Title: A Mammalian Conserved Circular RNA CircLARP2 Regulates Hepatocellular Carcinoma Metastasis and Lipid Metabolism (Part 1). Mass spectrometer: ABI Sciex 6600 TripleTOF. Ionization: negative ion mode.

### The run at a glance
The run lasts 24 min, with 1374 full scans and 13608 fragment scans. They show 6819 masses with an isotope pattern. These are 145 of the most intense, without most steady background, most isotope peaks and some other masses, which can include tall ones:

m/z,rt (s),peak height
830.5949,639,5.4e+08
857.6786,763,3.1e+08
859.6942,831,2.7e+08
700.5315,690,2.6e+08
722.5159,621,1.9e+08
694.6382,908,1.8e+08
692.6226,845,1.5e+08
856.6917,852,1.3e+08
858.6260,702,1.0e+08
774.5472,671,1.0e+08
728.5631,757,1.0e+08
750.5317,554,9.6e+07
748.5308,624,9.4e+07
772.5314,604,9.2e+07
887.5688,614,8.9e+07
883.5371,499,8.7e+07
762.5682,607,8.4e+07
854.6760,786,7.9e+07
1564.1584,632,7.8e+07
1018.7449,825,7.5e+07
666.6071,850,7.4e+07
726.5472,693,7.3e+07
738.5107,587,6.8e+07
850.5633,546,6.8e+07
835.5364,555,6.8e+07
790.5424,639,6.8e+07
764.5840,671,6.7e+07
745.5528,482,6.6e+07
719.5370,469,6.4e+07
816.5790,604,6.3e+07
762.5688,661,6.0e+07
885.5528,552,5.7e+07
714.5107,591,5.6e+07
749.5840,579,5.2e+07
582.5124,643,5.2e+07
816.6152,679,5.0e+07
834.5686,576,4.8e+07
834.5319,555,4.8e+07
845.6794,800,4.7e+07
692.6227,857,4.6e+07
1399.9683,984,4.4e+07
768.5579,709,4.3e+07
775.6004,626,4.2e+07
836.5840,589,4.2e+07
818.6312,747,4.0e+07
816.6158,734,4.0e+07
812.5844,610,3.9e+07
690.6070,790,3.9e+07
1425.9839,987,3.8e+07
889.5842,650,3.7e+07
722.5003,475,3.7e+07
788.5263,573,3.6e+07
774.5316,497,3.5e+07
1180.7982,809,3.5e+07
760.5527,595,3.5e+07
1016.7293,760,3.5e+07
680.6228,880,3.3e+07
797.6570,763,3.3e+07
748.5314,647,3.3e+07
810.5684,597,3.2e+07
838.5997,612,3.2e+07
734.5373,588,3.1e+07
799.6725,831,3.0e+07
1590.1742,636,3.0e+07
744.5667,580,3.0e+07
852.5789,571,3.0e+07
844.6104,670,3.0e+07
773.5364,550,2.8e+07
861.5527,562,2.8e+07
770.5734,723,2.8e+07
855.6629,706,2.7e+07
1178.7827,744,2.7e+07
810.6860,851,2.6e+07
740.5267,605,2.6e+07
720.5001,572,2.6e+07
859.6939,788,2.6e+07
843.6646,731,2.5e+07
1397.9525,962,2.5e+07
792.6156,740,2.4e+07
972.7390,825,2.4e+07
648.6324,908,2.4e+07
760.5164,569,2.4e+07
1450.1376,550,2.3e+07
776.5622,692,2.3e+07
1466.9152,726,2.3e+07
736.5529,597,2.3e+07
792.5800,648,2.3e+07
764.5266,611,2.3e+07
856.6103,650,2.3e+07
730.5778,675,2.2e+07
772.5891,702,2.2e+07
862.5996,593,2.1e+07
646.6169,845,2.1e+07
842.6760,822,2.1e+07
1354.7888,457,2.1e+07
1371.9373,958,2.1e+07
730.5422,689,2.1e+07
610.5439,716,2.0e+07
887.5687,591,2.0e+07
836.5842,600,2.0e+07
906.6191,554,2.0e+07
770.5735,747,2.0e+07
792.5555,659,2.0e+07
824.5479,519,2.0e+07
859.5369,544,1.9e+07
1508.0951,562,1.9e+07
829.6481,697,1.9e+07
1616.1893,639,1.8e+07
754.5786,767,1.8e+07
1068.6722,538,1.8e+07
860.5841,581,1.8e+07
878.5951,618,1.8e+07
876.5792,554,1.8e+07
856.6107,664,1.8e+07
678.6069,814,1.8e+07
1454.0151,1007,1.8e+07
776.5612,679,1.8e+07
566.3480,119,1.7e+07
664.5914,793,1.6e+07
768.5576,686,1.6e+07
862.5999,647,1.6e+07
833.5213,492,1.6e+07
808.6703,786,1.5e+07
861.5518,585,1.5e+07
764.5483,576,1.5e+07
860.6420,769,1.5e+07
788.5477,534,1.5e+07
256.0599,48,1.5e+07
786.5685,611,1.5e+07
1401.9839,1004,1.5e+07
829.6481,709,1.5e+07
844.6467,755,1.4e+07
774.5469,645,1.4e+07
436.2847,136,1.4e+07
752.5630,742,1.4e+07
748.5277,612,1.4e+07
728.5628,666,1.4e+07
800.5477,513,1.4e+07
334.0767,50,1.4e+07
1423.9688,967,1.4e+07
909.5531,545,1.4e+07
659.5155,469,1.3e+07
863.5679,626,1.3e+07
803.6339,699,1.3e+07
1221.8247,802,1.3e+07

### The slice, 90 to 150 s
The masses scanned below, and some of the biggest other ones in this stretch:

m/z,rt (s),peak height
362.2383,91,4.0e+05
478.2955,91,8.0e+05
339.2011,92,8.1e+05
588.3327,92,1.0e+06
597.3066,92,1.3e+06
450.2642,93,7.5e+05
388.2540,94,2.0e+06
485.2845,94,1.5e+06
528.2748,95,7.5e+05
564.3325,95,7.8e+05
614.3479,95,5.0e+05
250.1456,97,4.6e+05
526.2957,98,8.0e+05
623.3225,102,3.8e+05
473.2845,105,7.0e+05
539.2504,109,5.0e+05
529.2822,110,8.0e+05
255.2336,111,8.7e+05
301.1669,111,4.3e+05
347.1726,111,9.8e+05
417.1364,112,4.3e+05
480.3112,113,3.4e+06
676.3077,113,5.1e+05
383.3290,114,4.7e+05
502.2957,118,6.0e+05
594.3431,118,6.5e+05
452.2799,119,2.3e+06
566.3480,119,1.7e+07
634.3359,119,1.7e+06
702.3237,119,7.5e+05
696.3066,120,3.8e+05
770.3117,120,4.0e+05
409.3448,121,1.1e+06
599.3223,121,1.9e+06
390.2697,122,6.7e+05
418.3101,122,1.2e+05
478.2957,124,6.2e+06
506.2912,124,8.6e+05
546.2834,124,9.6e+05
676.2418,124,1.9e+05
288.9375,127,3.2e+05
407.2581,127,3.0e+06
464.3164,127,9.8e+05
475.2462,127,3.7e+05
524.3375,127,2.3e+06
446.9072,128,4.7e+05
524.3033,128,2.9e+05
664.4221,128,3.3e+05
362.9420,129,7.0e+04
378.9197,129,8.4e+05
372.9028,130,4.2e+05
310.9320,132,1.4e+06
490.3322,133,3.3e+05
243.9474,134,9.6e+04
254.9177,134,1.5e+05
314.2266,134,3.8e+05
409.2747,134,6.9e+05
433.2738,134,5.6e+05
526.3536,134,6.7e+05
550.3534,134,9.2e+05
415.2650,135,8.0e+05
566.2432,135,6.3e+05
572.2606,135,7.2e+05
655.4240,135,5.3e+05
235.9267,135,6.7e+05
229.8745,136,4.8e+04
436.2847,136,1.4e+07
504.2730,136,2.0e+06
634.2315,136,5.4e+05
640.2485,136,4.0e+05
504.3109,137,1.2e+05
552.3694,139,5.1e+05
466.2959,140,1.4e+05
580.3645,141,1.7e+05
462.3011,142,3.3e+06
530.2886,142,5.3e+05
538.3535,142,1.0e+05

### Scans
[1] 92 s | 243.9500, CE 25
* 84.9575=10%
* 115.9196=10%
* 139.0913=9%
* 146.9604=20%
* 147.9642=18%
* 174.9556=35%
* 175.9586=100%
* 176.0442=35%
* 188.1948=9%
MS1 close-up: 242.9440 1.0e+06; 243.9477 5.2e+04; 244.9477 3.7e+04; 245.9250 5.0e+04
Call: Reads as inorganic or metal-containing ion.

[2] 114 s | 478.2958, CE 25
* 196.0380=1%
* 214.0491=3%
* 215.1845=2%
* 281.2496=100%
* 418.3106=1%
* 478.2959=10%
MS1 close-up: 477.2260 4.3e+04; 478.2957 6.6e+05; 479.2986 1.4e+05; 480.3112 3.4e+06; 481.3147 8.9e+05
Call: [M-H]- of LPE 18:1, C23H46NO7P (rule-based lipid annotation).
Peak formulas, by exact mass: 281.2496 = C18H33O2- (loss of C5H12NO5P); 478.2959 = precursor

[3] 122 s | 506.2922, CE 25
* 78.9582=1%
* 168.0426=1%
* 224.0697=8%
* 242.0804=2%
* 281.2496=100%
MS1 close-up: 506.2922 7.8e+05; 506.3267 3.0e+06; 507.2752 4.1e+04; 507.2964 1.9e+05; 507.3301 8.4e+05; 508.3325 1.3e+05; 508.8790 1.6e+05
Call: Ion formula probably C24H45NO8P-. The spectrum may be mixed.
Peak formulas, by exact mass: 224.0697 = C7H15NO5P-; 281.2496 = C18H33O2-

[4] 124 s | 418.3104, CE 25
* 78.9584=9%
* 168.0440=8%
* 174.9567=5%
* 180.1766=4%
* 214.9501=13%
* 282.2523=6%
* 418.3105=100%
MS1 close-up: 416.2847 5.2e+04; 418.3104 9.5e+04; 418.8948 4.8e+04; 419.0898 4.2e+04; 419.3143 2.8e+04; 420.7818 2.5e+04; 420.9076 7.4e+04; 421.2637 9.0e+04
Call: Ion formula probably C22H45NO4P-. Another ion of the same compound would help confirm this.

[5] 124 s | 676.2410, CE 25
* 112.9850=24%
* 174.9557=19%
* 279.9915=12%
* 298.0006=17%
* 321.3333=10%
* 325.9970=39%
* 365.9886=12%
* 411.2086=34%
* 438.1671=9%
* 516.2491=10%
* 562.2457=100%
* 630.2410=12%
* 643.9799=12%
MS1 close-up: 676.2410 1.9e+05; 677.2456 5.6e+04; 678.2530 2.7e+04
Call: The ion is best explained as C29H34F3N9O5P-.
Peak formulas, by exact mass: 174.9557 = C3N2O5P-

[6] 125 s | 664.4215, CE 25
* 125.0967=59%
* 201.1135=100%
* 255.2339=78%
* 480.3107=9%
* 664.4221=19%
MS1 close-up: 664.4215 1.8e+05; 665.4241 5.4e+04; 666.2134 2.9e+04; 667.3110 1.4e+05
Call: Likely formula C33H64NO10P ([M-H]-, ion C33H63NO10P-). Likely class: Glycerophospholipids.
Peak formulas, by exact mass: 125.0967 = C8H13O-; 201.1135 = C10H17O4-; 255.2339 = C16H31O2-; 480.3107 = C23H47NO7P- (loss of C10H16O3); 664.4221 = precursor

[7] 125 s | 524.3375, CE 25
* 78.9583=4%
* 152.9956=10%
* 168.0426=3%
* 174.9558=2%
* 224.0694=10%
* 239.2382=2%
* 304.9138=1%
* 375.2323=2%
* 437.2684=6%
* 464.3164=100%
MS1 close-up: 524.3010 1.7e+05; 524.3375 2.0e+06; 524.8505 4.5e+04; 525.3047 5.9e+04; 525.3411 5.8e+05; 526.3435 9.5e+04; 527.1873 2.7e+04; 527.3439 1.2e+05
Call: Ion formula C25H51NO8P-; adduct and structure open. Likely class: Glycerophospholipids.
Peak formulas, by exact mass: 152.9956 = C3H6O5P-; 224.0694 = C7H15NO5P-; 437.2684 = C21H42O7P- (loss of C4H9NO); 464.3164 = C23H47NO6P- (loss of C2H4O2)

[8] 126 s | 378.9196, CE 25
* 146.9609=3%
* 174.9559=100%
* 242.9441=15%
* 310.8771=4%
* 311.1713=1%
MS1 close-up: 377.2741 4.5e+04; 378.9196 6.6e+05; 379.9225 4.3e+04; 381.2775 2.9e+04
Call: Reads as inorganic or metal-containing ion.

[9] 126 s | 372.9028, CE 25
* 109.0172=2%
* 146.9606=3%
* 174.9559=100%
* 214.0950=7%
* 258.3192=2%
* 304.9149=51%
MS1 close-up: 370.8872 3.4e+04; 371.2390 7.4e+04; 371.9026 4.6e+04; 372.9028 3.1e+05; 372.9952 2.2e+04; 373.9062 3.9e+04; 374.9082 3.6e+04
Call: Reads as inorganic or metal-containing ion. A better scan would help confirm this.

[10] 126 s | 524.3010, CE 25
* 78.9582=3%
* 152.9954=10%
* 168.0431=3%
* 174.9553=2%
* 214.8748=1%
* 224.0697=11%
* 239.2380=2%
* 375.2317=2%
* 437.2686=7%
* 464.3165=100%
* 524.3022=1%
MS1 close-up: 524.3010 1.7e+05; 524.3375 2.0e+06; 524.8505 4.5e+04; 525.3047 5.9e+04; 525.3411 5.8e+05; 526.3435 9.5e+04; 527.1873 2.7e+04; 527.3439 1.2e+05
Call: Ion formula C24H47NO9P-; adduct and structure open. Likely class: Glycerophospholipids.
Peak formulas, by exact mass: 152.9954 = C3H6O5P-; 224.0697 = C7H15NO5P-; 437.2686 = C21H42O7P- (loss of C3H5NO2); 524.3022 = precursor

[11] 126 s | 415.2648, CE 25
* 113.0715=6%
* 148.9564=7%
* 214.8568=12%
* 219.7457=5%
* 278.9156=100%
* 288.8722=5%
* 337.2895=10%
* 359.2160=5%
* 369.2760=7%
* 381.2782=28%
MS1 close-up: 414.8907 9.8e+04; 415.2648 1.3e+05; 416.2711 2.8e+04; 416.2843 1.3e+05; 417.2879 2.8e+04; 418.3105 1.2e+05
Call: Likely formula C21H40N2O4S ([M-H]-, ion C21H39N2O4S-). Much of the strong signal is not assigned to this ion.

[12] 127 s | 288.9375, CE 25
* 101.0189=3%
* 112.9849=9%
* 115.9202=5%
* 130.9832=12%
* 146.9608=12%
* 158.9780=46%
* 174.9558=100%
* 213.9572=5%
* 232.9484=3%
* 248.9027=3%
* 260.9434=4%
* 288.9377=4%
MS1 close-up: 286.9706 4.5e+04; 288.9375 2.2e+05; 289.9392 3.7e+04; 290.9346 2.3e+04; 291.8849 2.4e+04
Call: Reads as inorganic or metal-containing ion.

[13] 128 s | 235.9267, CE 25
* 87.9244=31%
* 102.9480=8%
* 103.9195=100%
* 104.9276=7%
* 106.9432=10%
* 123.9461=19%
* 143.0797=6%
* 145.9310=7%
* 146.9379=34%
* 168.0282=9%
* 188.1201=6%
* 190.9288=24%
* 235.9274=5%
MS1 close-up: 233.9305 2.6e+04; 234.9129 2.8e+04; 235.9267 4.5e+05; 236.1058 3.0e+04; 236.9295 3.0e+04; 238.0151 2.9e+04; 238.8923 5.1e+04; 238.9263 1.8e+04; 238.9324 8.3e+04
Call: Reads as inorganic or metal-containing ion.

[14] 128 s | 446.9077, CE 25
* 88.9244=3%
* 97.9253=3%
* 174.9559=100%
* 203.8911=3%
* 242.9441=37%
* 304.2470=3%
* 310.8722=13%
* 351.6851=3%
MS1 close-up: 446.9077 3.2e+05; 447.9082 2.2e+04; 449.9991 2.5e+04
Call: Reads as inorganic or metal-containing ion.

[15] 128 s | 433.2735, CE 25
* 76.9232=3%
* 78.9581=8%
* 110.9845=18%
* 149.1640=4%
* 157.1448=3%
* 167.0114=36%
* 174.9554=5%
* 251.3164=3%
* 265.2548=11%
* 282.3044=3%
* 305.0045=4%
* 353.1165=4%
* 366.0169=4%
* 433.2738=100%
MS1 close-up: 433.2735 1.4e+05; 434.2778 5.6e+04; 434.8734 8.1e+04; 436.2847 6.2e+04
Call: Ion formula probably C22H42O6P-.
Peak formulas, by exact mass: 167.0114 = C4H8O5P-; 265.2548 = C18H33O- (loss of C4H9O5P); 433.2738 = precursor

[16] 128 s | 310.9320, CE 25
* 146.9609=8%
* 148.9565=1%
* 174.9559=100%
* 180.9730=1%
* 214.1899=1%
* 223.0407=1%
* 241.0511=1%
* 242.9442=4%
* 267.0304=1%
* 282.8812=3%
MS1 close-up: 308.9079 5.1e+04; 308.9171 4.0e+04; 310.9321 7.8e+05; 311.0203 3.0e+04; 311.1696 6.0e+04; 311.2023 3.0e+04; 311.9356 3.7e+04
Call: Reads as inorganic or metal-containing ion.

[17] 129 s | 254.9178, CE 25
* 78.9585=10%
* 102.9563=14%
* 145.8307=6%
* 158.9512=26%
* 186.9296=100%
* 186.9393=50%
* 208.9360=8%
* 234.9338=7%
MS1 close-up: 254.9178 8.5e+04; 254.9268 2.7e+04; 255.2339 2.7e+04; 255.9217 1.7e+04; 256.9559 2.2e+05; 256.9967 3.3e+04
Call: Reads as inorganic or metal-containing ion.

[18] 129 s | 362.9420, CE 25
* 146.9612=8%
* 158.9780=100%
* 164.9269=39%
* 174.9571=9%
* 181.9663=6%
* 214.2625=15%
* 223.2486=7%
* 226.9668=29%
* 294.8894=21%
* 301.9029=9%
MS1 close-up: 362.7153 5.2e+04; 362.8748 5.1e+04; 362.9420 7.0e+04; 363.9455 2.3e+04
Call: Reads as inorganic or metal-containing ion. The spectrum may be mixed.

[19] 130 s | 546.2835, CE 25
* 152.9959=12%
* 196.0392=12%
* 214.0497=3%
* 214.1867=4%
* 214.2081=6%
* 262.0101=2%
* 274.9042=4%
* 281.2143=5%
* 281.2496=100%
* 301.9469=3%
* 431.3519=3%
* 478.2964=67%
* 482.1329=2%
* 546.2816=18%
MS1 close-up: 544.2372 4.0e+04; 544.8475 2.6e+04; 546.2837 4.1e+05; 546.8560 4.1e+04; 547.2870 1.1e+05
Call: This mass peaks at the same time as that of scan 2, and the two masses fit one molecule, C23H46NO7P, as [M-H]- there and [M-H+HCOONa]- here. Likely the lipid LPE 18:1 (C23H46NO7P, [M-H+HCOONa]-). Another ion of the same compound would help confirm this.
Peak formulas, by exact mass: 281.2496 = C18H33O2-; 478.2964 = C23H45NO7P- (loss of CHNaO2); 546.2816 = precursor

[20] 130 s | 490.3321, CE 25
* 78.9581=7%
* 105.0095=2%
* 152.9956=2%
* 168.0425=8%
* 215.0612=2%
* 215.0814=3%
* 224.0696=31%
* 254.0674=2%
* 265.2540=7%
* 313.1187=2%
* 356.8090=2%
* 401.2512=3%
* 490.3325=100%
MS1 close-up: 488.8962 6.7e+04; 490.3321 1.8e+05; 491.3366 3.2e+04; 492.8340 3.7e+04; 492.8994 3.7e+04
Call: Ion formula C25H49NO6P-; adduct and structure open. Likely class: Glycerophospholipids.
Peak formulas, by exact mass: 152.9956 = C3H6O5P-; 224.0696 = C7H15NO5P-; 265.2540 = C18H33O-; 490.3325 = precursor

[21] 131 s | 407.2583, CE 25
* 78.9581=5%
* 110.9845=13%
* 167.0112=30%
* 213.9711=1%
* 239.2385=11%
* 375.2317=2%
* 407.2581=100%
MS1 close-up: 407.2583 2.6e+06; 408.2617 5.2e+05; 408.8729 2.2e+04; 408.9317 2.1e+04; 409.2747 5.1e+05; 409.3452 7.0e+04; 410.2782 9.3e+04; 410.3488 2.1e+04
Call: Ion formula C20H40O6P-; adduct and structure open.
Peak formulas, by exact mass: 167.0112 = C4H8O5P-; 239.2385 = C16H31O- (loss of C4H9O5P); 375.2317 = C19H36O5P- (loss of CH4O); 407.2581 = precursor

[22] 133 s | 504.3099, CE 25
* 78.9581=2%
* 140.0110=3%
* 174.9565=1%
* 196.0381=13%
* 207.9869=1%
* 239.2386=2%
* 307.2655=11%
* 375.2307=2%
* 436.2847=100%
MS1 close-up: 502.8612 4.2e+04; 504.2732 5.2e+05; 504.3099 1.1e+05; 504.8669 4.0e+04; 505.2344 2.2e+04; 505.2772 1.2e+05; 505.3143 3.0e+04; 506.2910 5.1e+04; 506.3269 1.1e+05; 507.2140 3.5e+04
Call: Likely formula C25H48NO7P ([M-H]-, ion C25H47NO7P-). Likely class: Glycerophospholipids. The spectrum may be mixed.
Peak formulas, by exact mass: 196.0381 = C5H11NO5P-; 307.2655 = C20H35O2- (loss of C5H12NO5P); 436.2847 = C21H43NO6P- (loss of C4H4O)

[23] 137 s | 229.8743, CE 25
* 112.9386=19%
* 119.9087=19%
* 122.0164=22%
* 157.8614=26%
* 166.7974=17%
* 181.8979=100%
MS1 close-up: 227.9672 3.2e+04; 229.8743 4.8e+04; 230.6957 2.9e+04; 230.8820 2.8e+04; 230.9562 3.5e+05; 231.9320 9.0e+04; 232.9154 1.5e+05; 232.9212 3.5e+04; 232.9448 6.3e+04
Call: Reads as inorganic or metal-containing ion.

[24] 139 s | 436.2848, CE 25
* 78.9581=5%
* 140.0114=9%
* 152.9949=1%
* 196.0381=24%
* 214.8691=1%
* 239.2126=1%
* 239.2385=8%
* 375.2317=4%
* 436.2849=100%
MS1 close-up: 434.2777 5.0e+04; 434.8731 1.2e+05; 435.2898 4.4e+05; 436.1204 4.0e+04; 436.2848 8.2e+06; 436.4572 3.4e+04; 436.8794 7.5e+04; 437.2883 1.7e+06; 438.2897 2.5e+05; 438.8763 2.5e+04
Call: Ion formula C21H43NO6P-; adduct and structure open.
Peak formulas, by exact mass: 140.0114 = C2H7NO4P-; 196.0381 = C5H11NO5P-; 239.2385 = C16H31O- (loss of C5H12NO5P); 375.2317 = C19H36O5P- (loss of C2H7NO); 436.2849 = precursor

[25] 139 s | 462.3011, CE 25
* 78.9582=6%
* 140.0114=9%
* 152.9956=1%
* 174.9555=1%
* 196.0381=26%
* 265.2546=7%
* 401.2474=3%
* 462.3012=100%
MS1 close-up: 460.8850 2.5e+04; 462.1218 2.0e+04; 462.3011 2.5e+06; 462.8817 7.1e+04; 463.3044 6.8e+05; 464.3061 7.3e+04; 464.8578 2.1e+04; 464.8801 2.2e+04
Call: Ion formula C23H45NO6P-; adduct and structure open. Likely class: Glycerophospholipids.
Peak formulas, by exact mass: 140.0114 = C2H7NO4P-; 196.0381 = C5H11NO5P-; 265.2546 = C18H33O- (loss of C5H12NO5P); 401.2474 = C21H38O5P- (loss of C2H7NO); 462.3012 = precursor

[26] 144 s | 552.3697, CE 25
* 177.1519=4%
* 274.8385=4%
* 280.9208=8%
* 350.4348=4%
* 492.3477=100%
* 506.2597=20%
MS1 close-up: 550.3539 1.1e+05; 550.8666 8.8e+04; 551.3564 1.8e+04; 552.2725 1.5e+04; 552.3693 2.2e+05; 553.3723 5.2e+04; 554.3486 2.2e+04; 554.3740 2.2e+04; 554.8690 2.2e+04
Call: Ion formula C27H55NO8P-; adduct and structure open.
Peak formulas, by exact mass: 492.3477 = C25H51NO6P- (loss of C2H4O2)

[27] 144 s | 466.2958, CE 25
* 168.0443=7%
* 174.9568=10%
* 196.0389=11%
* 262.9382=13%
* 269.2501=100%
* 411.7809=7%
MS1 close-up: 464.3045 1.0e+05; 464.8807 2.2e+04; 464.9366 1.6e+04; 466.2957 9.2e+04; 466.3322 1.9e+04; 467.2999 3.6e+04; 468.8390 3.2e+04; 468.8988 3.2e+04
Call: [M-H]- of LPE 17:0, C22H46NO7P (rule-based lipid annotation).
Peak formulas, by exact mass: 168.0443 = C4H11NO4P-; 196.0389 = C5H11NO5P-; 269.2501 = C17H33O2- (loss of C5H12NO5P)

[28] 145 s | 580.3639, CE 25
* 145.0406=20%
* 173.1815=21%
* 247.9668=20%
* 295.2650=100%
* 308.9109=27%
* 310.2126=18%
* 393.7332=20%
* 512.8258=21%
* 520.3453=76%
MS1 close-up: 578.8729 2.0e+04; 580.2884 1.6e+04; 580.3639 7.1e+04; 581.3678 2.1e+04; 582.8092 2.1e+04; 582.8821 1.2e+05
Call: Level 3: LPC 19:1 | C27H54NO7P | [M+HCOO]-.
Peak formulas, by exact mass: 295.2650 = C19H35O2-

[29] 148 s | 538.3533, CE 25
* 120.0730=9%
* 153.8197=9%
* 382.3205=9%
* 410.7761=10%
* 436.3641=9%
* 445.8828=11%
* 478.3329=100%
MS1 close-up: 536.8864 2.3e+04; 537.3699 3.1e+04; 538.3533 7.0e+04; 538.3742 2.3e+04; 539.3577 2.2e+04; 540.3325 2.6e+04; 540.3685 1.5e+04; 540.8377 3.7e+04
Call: Ion formula C26H53NO8P-; adduct and structure open.
Peak formulas, by exact mass: 478.3329 = C24H49NO6P- (loss of C2H4O2)

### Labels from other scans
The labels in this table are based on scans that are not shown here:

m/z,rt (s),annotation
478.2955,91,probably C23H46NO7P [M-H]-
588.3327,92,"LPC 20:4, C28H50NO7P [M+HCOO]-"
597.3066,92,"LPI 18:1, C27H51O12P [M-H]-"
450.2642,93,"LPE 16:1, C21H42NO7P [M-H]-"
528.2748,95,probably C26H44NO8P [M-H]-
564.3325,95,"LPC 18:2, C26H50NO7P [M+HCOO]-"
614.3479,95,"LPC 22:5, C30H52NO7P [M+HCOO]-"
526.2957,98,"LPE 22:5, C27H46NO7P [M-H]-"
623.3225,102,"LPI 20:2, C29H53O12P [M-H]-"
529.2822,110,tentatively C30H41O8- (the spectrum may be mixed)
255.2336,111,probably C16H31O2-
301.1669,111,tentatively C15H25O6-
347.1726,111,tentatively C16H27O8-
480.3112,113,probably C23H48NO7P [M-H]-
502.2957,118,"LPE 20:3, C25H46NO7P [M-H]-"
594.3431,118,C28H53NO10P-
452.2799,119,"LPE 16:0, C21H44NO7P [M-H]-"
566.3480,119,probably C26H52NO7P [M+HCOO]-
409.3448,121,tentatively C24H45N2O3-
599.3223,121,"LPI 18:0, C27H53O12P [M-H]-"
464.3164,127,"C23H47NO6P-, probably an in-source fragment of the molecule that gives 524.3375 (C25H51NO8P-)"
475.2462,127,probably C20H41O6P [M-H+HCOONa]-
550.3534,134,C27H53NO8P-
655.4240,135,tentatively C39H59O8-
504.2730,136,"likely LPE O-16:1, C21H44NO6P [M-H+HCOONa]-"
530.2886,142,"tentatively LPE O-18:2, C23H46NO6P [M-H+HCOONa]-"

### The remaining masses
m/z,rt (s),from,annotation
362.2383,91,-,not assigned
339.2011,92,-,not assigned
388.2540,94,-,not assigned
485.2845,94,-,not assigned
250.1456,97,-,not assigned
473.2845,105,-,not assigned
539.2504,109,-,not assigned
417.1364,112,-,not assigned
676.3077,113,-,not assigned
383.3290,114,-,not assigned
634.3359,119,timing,probably [M+HCOO+HCOONa]- of the molecule that gives 566.3480 (C26H52NO7P)
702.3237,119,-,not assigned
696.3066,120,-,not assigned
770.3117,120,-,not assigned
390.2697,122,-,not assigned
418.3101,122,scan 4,tentatively C22H45NO4P-
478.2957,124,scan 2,"LPE 18:1, C23H46NO7P [M-H]-"
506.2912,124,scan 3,tentatively C24H45NO8P- (the spectrum may be mixed)
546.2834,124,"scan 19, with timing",probably [M-H+HCOONa]- of the molecule that gives 478.2957 (LPE 18:1)
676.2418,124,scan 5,C29H34F3N9O5P-
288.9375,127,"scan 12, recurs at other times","probably an inorganic or metal-containing ion (perhaps background, or a peak's tail)"
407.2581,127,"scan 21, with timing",probably [M-H]- of the molecule that gives 475.2462 (C20H41O6P)
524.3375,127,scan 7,C25H51NO8P-
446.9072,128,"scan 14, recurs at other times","probably an inorganic or metal-containing ion (perhaps background, or a peak's tail)"
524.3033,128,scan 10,C24H47NO9P-
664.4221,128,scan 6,probably C33H64NO10P [M-H]-
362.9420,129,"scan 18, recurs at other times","probably an inorganic or metal-containing ion (perhaps background, or a peak's tail)"
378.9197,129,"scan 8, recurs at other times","probably an inorganic or metal-containing ion (perhaps background, or a peak's tail)"
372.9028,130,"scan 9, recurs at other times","probably an inorganic or metal-containing ion (perhaps background, or a peak's tail)"
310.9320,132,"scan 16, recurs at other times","probably an inorganic or metal-containing ion (perhaps background, or a peak's tail)"
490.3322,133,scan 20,C25H49NO6P-
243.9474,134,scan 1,probably an inorganic or metal-containing ion
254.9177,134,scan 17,probably an inorganic or metal-containing ion
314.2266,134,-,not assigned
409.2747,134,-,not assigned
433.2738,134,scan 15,tentatively C22H42O6P-
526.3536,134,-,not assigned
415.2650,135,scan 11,probably C21H40N2O4S [M-H]- (the spectrum may be mixed)
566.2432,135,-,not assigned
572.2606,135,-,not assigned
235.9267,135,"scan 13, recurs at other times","probably an inorganic or metal-containing ion (perhaps background, or a peak's tail)"
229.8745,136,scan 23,probably an inorganic or metal-containing ion
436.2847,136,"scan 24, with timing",probably [M-H]- of the molecule that gives 504.2730 (likely LPE O-16:1)
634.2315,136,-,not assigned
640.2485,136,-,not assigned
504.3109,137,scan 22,probably C25H48NO7P [M-H]- (the spectrum may be mixed)
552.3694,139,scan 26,C27H55NO8P-
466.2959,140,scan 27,"LPE 17:0, C22H46NO7P [M-H]-"
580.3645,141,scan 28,"LPC 19:1, C27H54NO7P [M+HCOO]-"
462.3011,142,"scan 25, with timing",probably [M-H]- of the molecule that gives 530.2886 (tentatively LPE O-18:2)
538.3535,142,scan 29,C26H53NO8P-

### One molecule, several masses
- At 119 s, 2 masses probably come from one molecule, C26H52NO7P: 566.3480 [M+HCOO]- and 634.3359 [M+HCOO+HCOONa]-.
- At 124 s, 2 masses probably come from one molecule, LPE 18:1 (C23H46NO7P): 478.2957 [M-H]- and 546.2834 [M-H+HCOONa]-.
- At 127 s, 2 masses probably come from one molecule, C20H41O6P: 475.2462 [M-H+HCOONa]- and 407.2581 [M-H]-.
- At 136 s, 2 masses probably come from one molecule, likely LPE O-16:1 (C21H44NO6P): 504.2730 [M-H+HCOONa]- and 436.2847 [M-H]-.
- At 142 s, 2 masses probably come from one molecule, tentatively LPE O-18:2 (C23H46NO6P): 530.2886 [M-H+HCOONa]- and 462.3011 [M-H]-.